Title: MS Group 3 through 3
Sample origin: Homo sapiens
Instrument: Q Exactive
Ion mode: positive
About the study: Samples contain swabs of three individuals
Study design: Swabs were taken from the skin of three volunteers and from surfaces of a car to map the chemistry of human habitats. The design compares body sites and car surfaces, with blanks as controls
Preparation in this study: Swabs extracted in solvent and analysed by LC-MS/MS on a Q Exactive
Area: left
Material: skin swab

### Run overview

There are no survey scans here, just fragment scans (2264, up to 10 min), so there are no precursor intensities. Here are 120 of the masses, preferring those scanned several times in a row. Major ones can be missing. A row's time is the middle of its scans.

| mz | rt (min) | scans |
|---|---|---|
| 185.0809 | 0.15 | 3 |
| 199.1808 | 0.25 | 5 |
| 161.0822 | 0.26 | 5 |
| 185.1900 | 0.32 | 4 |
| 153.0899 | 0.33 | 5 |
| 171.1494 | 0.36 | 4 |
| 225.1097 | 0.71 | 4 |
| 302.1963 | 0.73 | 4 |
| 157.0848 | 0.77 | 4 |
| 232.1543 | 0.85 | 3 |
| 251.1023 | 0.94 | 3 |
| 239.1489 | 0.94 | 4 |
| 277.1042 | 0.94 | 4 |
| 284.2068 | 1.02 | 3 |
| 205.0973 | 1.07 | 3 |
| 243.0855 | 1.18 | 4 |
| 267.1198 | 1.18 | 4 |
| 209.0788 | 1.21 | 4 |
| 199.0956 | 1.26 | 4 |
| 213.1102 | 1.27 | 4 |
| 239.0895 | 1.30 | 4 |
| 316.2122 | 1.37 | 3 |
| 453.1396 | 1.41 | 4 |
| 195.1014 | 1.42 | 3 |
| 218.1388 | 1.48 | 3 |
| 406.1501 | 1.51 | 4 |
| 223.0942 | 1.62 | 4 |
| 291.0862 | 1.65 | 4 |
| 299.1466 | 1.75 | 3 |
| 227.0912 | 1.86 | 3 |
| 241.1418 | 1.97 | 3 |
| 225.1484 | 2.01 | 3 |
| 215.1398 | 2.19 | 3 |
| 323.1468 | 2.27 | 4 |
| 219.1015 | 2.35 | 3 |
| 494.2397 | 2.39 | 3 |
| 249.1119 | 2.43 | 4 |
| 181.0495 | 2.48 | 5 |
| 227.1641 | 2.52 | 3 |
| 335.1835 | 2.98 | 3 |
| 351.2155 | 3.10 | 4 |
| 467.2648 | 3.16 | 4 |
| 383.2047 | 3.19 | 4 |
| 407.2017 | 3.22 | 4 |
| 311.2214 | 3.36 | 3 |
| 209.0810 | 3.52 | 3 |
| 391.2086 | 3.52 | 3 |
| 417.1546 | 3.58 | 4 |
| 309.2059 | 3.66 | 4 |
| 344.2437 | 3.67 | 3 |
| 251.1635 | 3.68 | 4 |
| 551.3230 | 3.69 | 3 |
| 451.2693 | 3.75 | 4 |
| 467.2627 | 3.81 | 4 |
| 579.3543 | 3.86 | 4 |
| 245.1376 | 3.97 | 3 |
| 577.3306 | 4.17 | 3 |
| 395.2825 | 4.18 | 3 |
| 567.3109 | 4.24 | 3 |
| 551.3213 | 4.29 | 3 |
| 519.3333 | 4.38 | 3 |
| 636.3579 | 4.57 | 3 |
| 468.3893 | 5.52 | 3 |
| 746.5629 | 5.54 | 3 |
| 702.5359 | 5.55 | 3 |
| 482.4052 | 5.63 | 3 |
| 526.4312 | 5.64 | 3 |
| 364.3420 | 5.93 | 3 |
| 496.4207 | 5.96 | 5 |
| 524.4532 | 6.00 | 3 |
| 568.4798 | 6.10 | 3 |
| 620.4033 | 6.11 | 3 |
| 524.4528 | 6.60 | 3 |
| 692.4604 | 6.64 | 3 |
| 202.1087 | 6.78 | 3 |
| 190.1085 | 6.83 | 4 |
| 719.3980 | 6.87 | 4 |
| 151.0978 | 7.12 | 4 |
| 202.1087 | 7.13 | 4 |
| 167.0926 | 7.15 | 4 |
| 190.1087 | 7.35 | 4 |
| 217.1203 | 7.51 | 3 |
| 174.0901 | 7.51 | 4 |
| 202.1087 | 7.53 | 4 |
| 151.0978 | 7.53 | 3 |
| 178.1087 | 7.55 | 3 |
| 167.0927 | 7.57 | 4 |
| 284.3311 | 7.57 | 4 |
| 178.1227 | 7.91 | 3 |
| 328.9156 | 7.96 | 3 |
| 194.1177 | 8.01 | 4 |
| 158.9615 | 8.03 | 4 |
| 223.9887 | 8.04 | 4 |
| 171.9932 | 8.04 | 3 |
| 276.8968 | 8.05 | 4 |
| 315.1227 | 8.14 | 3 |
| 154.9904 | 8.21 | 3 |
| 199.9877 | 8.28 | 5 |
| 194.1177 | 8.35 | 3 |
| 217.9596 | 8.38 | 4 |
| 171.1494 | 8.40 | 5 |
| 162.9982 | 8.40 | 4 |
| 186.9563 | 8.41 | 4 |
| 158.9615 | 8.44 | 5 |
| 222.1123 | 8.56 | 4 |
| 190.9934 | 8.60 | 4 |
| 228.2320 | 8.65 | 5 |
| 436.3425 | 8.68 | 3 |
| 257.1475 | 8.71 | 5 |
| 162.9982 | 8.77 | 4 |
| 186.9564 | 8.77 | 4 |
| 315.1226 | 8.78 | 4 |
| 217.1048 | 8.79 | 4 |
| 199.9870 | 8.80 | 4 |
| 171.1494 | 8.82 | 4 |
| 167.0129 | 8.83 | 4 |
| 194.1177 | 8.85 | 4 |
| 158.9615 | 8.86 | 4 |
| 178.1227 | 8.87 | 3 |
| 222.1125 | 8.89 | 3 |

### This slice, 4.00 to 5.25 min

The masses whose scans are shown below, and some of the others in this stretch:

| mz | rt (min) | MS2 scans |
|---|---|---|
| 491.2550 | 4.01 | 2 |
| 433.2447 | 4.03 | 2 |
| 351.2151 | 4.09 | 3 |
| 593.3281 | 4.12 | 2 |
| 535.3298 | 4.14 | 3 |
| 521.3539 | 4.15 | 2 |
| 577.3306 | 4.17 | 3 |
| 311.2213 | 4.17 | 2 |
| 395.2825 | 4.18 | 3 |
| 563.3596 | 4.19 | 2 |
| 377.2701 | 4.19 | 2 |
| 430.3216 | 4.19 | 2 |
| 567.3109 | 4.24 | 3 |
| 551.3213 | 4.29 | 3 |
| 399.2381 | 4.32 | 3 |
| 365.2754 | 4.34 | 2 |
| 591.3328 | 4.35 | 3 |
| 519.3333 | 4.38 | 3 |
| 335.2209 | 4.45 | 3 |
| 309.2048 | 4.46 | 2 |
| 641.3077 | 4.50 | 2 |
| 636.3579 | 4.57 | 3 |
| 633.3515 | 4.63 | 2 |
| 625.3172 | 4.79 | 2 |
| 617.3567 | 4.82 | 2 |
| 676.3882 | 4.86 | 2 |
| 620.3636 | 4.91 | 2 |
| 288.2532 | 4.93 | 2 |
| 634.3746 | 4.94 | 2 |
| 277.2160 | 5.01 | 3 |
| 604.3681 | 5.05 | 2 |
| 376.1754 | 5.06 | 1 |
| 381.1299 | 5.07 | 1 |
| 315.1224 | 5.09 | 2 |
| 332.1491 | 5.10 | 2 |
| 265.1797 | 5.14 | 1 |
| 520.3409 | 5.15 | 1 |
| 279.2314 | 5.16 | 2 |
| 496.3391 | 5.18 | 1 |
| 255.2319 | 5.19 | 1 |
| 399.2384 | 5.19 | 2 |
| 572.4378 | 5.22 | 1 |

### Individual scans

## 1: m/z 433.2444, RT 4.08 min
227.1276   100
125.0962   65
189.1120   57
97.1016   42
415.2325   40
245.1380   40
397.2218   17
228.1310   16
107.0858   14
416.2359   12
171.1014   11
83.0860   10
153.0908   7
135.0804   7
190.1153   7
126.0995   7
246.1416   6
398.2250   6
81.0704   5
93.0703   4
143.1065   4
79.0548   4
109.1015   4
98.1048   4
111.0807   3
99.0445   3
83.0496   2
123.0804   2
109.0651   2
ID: Ion formula probably C21H37O9+.
Fragment ions:
- 81.0704 C6H9+
- 83.0860 C6H11+
- 93.0703 C7H9+
- 97.1016 C7H13+
- 107.0858 C8H11+
- 143.1065 C8H15O2+
- 153.0908 C9H13O2+
- 171.1014 C9H15O3+
- 189.1120 C9H17O4+
- 227.1276 C12H19O4+
- 245.1380 C12H21O5+
- 397.2218 C21H33O7+ loss of 2 H2O
- 415.2325 C21H35O8+ loss of H2O

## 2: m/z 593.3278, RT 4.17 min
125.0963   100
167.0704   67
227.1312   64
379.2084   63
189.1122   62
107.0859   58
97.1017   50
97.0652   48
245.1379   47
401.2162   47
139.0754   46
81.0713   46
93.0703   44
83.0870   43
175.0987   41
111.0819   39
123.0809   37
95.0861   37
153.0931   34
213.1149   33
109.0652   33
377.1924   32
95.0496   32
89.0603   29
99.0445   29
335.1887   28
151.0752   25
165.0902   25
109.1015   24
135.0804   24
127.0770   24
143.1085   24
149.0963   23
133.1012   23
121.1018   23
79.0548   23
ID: Tentative formulas, best first: C27H49N2O12+ 0.09. By mass alone: 149.0963 C10H13O+, 133.1012 C10H13+, 121.1018 C9H13+, 109.1015 C8H13+, 109.0652 C7H9O+, 107.0859 C8H11+, 99.0445 C5H7O2+, 97.1017 C7H13+, 97.0652 C6H9O+, 95.0861 C7H11+, 95.0496 C6H7O+, 93.0703 C7H9+, 89.0603 C4H9O2+, 79.0548 C6H7+. Often a marker: 89.0603 (polyethylene glycol unit); isomers are possible.

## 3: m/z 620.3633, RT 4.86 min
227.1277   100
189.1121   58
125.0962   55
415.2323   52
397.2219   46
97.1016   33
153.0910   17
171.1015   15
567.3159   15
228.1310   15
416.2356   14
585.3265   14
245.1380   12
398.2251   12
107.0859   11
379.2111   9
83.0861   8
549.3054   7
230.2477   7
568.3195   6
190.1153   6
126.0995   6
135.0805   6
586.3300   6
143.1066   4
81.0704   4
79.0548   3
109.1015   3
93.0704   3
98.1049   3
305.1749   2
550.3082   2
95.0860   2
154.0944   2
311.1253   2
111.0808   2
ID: Ion formula probably C30H54NO12+.
Fragment ions:
- 83.0861 C6H11+
- 97.1016 C7H13+
- 107.0859 C8H11+
- 143.1066 C8H15O2+
- 153.0910 C9H13O2+
- 171.1015 C9H15O3+
- 189.1121 C9H17O4+
- 227.1277 C12H19O4+
- 230.2477 C14H32NO+
- 245.1380 C12H21O5+
- 397.2219 C21H33O7+
- 415.2323 C21H35O8+
- 549.3054 C30H45O9+
- 567.3159 C30H47O10+ loss of 2 H2O + NH3
- 585.3265 C30H49O11+ loss of H2O + NH3

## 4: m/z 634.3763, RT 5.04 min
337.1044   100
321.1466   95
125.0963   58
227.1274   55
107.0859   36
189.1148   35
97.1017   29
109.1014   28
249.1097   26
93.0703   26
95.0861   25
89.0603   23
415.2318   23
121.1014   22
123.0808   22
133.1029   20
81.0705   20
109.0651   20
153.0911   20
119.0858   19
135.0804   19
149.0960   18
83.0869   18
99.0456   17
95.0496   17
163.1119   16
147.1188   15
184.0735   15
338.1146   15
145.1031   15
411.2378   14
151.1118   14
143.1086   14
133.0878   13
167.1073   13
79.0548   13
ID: Ion formula probably C31H56NO12+. A better scan would help confirm this.
Fragment ions:
- 79.0548 C6H7+
- 81.0705 C6H9+
- 89.0603 C4H9O2+
- 93.0703 C7H9+
- 95.0496 C6H7O+
- 95.0861 C7H11+
- 97.1017 C7H13+
- 107.0859 C8H11+
- 109.0651 C7H9O+
- 109.1014 C8H13+
- 119.0858 C9H11+
- 121.1014 C9H13+
- 149.0960 C10H13O+
- 151.1118 C10H15O+
- 153.0911 C9H13O2+
- 163.1119 C11H15O+
- 167.1073 C10H15O2+
- 189.1148 C12H15NO+•
- 227.1274 C12H19O4+
- 338.1146 C20H18O5+•
- 411.2378 C22H35O7+
- 415.2318 C21H35O8+

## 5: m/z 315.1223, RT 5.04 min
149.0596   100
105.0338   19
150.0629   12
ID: Likely Diethylene glycol dibenzoate, O=C(OCCOCCOC(=O)c1ccccc1)c1ccccc1 or a close isomer (C18H18O5, [M+H]+).
Fragment ions:
- 105.0338 C7H5O+
- 149.0596 C9H9O2+
Structure candidates for C18H18O5 [M+H]+, most likely first:
- Diethylene glycol dibenzoate, O=C(OCCOCCOC(=O)c1ccccc1)c1ccccc1 0.42
- not listed 0.58

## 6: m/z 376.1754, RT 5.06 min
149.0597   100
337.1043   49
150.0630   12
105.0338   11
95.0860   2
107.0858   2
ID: C20H22O6, seen as [M+NH4]+; assigned to Triethylene glycol dibenzoate, O=C(OCCOCCOCCOC(=O)c1ccccc1)c1ccccc1. Likely class: Benzene and substituted derivatives.
Fragment ions:
- 105.0338 C7H5O+ benzoyl
- 149.0597 C9H9O2+ (*CCOC(=O)c1ccccc1)
Structure candidates for C20H22O6 [M+NH4]+, most likely first:
- Triethylene glycol dibenzoate, O=C(OCCOCCOCCOC(=O)c1ccccc1)c1ccccc1 0.90
- not listed 0.10

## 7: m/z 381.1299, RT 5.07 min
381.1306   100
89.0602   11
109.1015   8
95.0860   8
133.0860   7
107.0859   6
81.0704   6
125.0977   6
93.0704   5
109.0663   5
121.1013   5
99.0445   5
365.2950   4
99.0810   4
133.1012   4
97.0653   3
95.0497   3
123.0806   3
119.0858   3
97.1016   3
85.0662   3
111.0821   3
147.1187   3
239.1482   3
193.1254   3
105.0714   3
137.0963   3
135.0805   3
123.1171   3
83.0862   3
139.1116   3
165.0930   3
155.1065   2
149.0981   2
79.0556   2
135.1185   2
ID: Appears at about the same time as scan 6, and the two masses fit one molecule, C20H22O6, as [M+NH4]+ there and [M+Na]+ here. So this ion is probably C20H22NaO6+.
Fragment ions:
- 81.0704 C6H9+
- 83.0862 C6H11+
- 89.0602 C4H9O2+
- 93.0704 C7H9+
- 95.0497 C6H7O+
- 95.0860 C7H11+
- 97.0653 C6H9O+
- 97.1016 C7H13+
- 99.0445 C5H7O2+
- 99.0810 C6H11O+
- 107.0859 C8H11+
- 109.1015 C8H13+
- 119.0858 C9H11+
- 121.1013 C9H13+
- 123.1171 C9H15+
- 133.0860 C6H13O3+
- 133.1012 C10H13+
- 137.0963 C9H13O+
- 139.1116 C9H15O+
- 155.1065 C9H15O2+
- 381.1306 precursor
Structure candidates for C20H22O6 [M+Na]+, most likely first:
- pinoresinol, COc1cc(C2OCC3C(c4ccc(O)c(OC)c4)OCC23)ccc1O 0.27
- not listed 0.73

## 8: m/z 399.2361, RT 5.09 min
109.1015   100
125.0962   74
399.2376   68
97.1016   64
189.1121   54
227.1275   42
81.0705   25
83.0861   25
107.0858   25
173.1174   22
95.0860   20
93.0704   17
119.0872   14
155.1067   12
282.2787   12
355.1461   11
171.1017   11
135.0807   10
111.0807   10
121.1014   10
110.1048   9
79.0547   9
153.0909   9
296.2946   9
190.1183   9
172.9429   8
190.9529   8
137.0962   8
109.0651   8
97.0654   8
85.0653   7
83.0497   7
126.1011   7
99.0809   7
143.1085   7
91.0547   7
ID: Composition C21H35O7+; not identified further. May be an in-source fragment.
Fragment ions:
- 79.0547 C6H7+
- 81.0705 C6H9+
- 83.0497 C5H7O+
- 83.0861 C6H11+
- 85.0653 C5H9O+
- 91.0547 C7H7+
- 93.0704 C7H9+
- 95.0860 C7H11+
- 97.0654 C6H9O+
- 97.1016 C7H13+
- 99.0809 C6H11O+
- 107.0858 C8H11+
- 109.0651 C7H9O+
- 109.1015 C8H13+
- 111.0807 C7H11O+
- 121.1014 C9H13+
- 137.0962 C9H13O+
- 153.0909 C9H13O2+
- 155.1067 C9H15O2+
- 171.1017 C9H15O3+
- 173.1174 C9H17O3+
- 189.1121 C9H17O4+
- 227.1275 C12H19O4+
- 399.2376 precursor

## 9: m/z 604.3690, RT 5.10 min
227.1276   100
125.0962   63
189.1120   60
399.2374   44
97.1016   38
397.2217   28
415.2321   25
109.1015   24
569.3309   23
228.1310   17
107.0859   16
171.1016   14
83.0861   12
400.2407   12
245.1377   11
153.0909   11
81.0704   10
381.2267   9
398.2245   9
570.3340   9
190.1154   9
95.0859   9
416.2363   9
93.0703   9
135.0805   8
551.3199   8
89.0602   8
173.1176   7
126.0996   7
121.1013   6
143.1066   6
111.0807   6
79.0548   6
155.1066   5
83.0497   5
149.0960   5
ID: Ion formula probably C30H54NO11+.
Fragment ions:
- 79.0548 C6H7+
- 81.0704 C6H9+
- 83.0497 C5H7O+
- 83.0861 C6H11+
- 89.0602 C4H9O2+
- 93.0703 C7H9+
- 95.0859 C7H11+
- 97.1016 C7H13+
- 107.0859 C8H11+
- 109.1015 C8H13+
- 111.0807 C7H11O+
- 121.1013 C9H13+
- 143.1066 C8H15O2+
- 149.0960 C10H13O+
- 153.0909 C9H13O2+
- 155.1066 C9H15O2+
- 171.1016 C9H15O3+
- 173.1176 C9H17O3+
- 189.1120 C9H17O4+
- 227.1276 C12H19O4+
- 245.1377 C12H21O5+
- 381.2267 C21H33O6+
- 397.2217 C21H33O7+
- 399.2374 C21H35O7+
- 415.2321 C21H35O8+
- 569.3309 C30H49O10+ loss of H2O + NH3

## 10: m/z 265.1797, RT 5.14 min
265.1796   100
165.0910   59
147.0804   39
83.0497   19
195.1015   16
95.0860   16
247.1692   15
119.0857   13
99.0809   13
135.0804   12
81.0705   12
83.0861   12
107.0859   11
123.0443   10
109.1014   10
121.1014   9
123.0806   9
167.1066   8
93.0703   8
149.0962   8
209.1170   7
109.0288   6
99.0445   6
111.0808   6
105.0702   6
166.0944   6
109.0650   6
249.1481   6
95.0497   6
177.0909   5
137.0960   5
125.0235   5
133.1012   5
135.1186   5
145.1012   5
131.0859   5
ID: Composition C16H25O3+; not identified further.
Fragment ions:
- 81.0705 C6H9+
- 83.0497 C5H7O+
- 83.0861 C6H11+
- 93.0703 C7H9+
- 95.0497 C6H7O+
- 95.0860 C7H11+
- 99.0445 C5H7O2+
- 99.0809 C6H11O+
- 105.0702 C8H9+
- 107.0859 C8H11+
- 109.0288 C6H5O2+
- 109.0650 C7H9O+
- 109.1014 C8H13+
- 111.0808 C7H11O+
- 119.0857 C9H11+
- 121.1014 C9H13+
- 123.0443 C7H7O2+
- 125.0235 C6H5O3+
- 131.0859 C10H11+
- 133.1012 C10H13+
- 137.0960 C9H13O+
- 145.1012 C11H13+
- 147.0804 C10H11O+
- 149.0962 C10H13O+
- 165.0910 C10H13O2+
- 167.1066 C10H15O2+ loss of C6H10O
- 177.0909 C11H13O2+ loss of C5H12O
- 195.1015 C11H15O3+ loss of C5H10
- 209.1170 C12H17O3+ loss of C4H8
- 247.1692 C16H23O2+ loss of H2O
- 249.1481 C15H21O3+ loss of CH4
- 265.1796 precursor

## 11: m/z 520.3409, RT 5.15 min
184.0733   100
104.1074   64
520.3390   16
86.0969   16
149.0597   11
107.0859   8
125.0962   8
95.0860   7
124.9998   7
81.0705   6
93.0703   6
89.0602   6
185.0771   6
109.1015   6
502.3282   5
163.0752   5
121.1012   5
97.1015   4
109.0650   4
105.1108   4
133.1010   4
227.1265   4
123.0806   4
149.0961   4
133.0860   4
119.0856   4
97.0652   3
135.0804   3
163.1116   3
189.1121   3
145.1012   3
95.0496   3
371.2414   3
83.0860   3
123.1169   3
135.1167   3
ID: LPC 18:2, C26H50NO7P, [M+H]+; lysophosphatidylcholine by its class-specific fragments. The chain is known only by its carbons and double bonds.
Fragment ions:
- 81.0705 C6H9+
- 86.0969 C5H12N+
- 93.0703 C7H9+
- 95.0860 C7H11+
- 97.1015 C7H13+
- 104.1074 C5H14NO+
- 107.0859 C8H11+
- 109.0650 C7H9O+
- 109.1015 C8H13+
- 121.1012 C9H13+
- 124.9998 C2H6O4P+
- 149.0597 C9H9O2+
- 163.0752 C10H11O2+
- 184.0733 C5H15NO4P+
- 502.3282 C26H49NO6P+ loss of H2O
- 520.3390 precursor

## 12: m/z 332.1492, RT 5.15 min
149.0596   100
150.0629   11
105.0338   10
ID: Comes out with scan 5, and the two masses fit one molecule, C18H18O5, as [M+H]+ there and [M+NH4]+ here. C18H18O5, seen as [M+NH4]+; assigned to Diethylene glycol dibenzoate, O=C(OCCOCCOC(=O)c1ccccc1)c1ccccc1. Likely class: Benzene and substituted derivatives.
Fragment ions:
- 105.0338 C7H5O+ benzoyl
- 149.0596 C9H9O2+ (*CCOC(=O)c1ccccc1)
Structure candidates for C18H18O5 [M+NH4]+, most likely first:
- Diethylene glycol dibenzoate, O=C(OCCOCCOC(=O)c1ccccc1)c1ccccc1 0.97
- not listed 0.03

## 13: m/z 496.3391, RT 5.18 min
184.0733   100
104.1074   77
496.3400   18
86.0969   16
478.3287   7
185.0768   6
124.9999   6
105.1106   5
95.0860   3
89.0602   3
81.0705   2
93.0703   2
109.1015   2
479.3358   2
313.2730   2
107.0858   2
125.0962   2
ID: lysophosphatidylcholine; LPC 16:0; C24H50NO7P; [M+H]+. The spectrum gives chain length, not branching or attachment site.
Fragment ions:
- 86.0969 C5H12N+
- 104.1074 C5H14NO+
- 124.9999 C2H6O4P+
- 184.0733 C5H15NO4P+
- 478.3287 C24H49NO6P+ loss of H2O
- 496.3400 precursor

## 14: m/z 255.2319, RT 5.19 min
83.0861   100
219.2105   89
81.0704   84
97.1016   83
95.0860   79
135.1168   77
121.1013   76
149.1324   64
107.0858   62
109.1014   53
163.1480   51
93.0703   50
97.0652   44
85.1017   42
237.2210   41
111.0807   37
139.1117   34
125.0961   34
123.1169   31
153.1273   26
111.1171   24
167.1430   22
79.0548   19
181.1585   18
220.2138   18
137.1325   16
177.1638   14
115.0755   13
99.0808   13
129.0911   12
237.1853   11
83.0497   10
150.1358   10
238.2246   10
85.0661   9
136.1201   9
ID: Composition C16H31O2+; not identified further. Likely class: Fatty Acyls.
Fragment ions:
- 79.0548 C6H7+
- 81.0704 C6H9+
- 83.0497 C5H7O+
- 83.0861 C6H11+
- 85.1017 C6H13+
- 93.0703 C7H9+
- 95.0860 C7H11+
- 97.0652 C6H9O+
- 97.1016 C7H13+
- 99.0808 C6H11O+
- 107.0858 C8H11+
- 109.1014 C8H13+
- 111.0807 C7H11O+
- 111.1171 C8H15+
- 115.0755 C6H11O2+
- 121.1013 C9H13+
- 123.1169 C9H15+
- 129.0911 C7H13O2+
- 135.1168 C10H15+
- 137.1325 C10H17+
- 139.1117 C9H15O+
- 153.1273 C10H17O+
- 167.1430 C11H19O+ loss of C5H12O
- 177.1638 C13H21+
- 181.1585 C12H21O+ loss of C4H10O
- 219.2105 C16H27+ loss of 2 H2O
- 237.2210 C16H29O+ loss of H2O

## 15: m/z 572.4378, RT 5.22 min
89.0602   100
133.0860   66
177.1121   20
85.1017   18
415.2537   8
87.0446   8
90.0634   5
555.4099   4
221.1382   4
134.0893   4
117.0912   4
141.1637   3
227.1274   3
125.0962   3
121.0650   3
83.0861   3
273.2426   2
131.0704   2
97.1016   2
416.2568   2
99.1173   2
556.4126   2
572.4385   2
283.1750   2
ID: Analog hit: Polidocanol | CCCCCCCCCCCCOCCOCCOCCOCCOCCOCCOCCOCCOCCO | [M+NH4]+ | delta -28.0313 | -C2H4. So [M+NH4]+ of C28H58O10. Reads as C2H4 fewer (chain two carbons shorter). The scaffold is a hypothesis.
Fragment ions:
- 83.0861 C6H11+
- 85.1017 C6H13+
- 87.0446 C4H7O2+
- 89.0602 C4H9O2+
- 97.1016 C7H13+
- 99.1173 C7H15+
- 117.0912 C6H13O2+
- 131.0704 C6H11O3+
- 133.0860 C6H13O3+
- 141.1637 C10H21+
- 177.1121 C8H17O4+
- 221.1382 C10H21O5+
- 273.2426 C16H33O3+
- 283.1750 C12H27O7+
- 415.2537 C18H39O10+
- 555.4099 C28H59O10+ loss of NH3
- 572.4385 precursor

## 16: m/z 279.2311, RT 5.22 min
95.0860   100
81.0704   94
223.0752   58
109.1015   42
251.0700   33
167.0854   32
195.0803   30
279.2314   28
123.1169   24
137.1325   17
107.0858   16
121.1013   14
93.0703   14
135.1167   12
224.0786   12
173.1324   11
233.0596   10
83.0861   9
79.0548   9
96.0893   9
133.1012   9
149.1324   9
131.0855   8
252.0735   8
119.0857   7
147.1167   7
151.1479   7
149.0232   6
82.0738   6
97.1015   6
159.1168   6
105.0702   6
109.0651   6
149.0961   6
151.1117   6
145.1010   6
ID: Composition C18H31O2+; not identified further.
Fragment ions:
- 79.0548 C6H7+
- 81.0704 C6H9+
- 83.0861 C6H11+
- 93.0703 C7H9+
- 95.0860 C7H11+
- 97.1015 C7H13+
- 105.0702 C8H9+
- 107.0858 C8H11+
- 109.0651 C7H9O+
- 109.1015 C8H13+
- 119.0857 C9H11+
- 121.1013 C9H13+
- 123.1169 C9H15+
- 131.0855 C10H11+
- 133.1012 C10H13+
- 135.1167 C10H15+
- 137.1325 C10H17+
- 145.1010 C11H13+
- 147.1167 C11H15+
- 149.0961 C10H13O+
- 149.1324 C11H17+
- 151.1117 C10H15O+
- 151.1479 C11H19+
- 279.2314 precursor

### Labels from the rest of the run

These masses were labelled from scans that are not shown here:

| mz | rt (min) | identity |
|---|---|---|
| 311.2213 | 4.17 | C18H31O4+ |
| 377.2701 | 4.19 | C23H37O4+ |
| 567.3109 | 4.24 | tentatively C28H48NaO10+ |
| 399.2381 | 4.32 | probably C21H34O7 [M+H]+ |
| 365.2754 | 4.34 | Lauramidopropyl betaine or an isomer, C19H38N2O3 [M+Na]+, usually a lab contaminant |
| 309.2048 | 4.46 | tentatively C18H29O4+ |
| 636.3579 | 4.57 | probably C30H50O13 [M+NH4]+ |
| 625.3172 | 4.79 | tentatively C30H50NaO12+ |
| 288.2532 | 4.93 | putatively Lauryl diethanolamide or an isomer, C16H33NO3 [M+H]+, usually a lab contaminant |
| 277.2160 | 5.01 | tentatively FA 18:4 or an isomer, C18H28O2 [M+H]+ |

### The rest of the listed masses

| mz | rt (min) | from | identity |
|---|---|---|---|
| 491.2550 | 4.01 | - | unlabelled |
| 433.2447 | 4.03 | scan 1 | tentatively C21H37O9+ |
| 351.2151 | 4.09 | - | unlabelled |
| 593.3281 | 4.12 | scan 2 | unlabelled |
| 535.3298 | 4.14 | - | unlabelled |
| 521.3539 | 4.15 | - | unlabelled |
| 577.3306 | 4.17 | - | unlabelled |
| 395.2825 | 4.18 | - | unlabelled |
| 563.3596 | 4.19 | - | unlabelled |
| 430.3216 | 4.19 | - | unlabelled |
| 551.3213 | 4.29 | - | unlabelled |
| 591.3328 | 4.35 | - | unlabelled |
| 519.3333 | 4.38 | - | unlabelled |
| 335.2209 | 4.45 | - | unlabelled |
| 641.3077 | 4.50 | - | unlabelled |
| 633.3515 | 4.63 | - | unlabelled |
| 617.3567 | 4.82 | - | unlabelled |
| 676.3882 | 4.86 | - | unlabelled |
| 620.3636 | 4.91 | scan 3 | tentatively C30H54NO12+ |
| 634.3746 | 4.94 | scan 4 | tentatively C31H56NO12+ |
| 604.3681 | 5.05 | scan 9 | tentatively C30H54NO11+ |
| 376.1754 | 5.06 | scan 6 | Triethylene glycol dibenzoate, C20H22O6 [M+NH4]+, usually a lab contaminant |
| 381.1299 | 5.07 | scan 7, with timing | probably [M+Na]+ of the molecule that gives 376.1754 (Triethylene glycol dibenzoate), usually a lab contaminant |
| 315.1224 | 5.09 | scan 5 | likely Diethylene glycol dibenzoate or an isomer, C18H18O5 [M+H]+, usually a lab contaminant |
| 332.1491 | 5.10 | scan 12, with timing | probably [M+NH4]+ of the molecule that gives 315.1224 (likely Diethylene glycol dibenzoate or an isomer), usually a lab contaminant |
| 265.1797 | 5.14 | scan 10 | C16H25O3+ |
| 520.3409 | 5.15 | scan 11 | LPC 18:2, C26H50NO7P [M+H]+ |
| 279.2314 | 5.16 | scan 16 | C18H31O2+ |
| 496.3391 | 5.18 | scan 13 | LPC 16:0, C24H50NO7P [M+H]+ |
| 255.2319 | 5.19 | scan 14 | C16H31O2+ |
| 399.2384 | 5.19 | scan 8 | C21H35O7+ |
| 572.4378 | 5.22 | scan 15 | probably C28H58O10 [M+NH4]+, in a PEG-type series, so probably a contaminant |

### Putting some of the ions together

- At 5.06 min, 2 masses probably come from one molecule, Triethylene glycol dibenzoate (C20H22O6), usually a lab contaminant: 376.1754 [M+NH4]+ and 381.1299 [M+Na]+.
- At 5.09 min, 2 masses probably come from one molecule, likely Diethylene glycol dibenzoate or an isomer (C18H18O5), usually a lab contaminant: 315.1224 [M+H]+ and 332.1491 [M+NH4]+.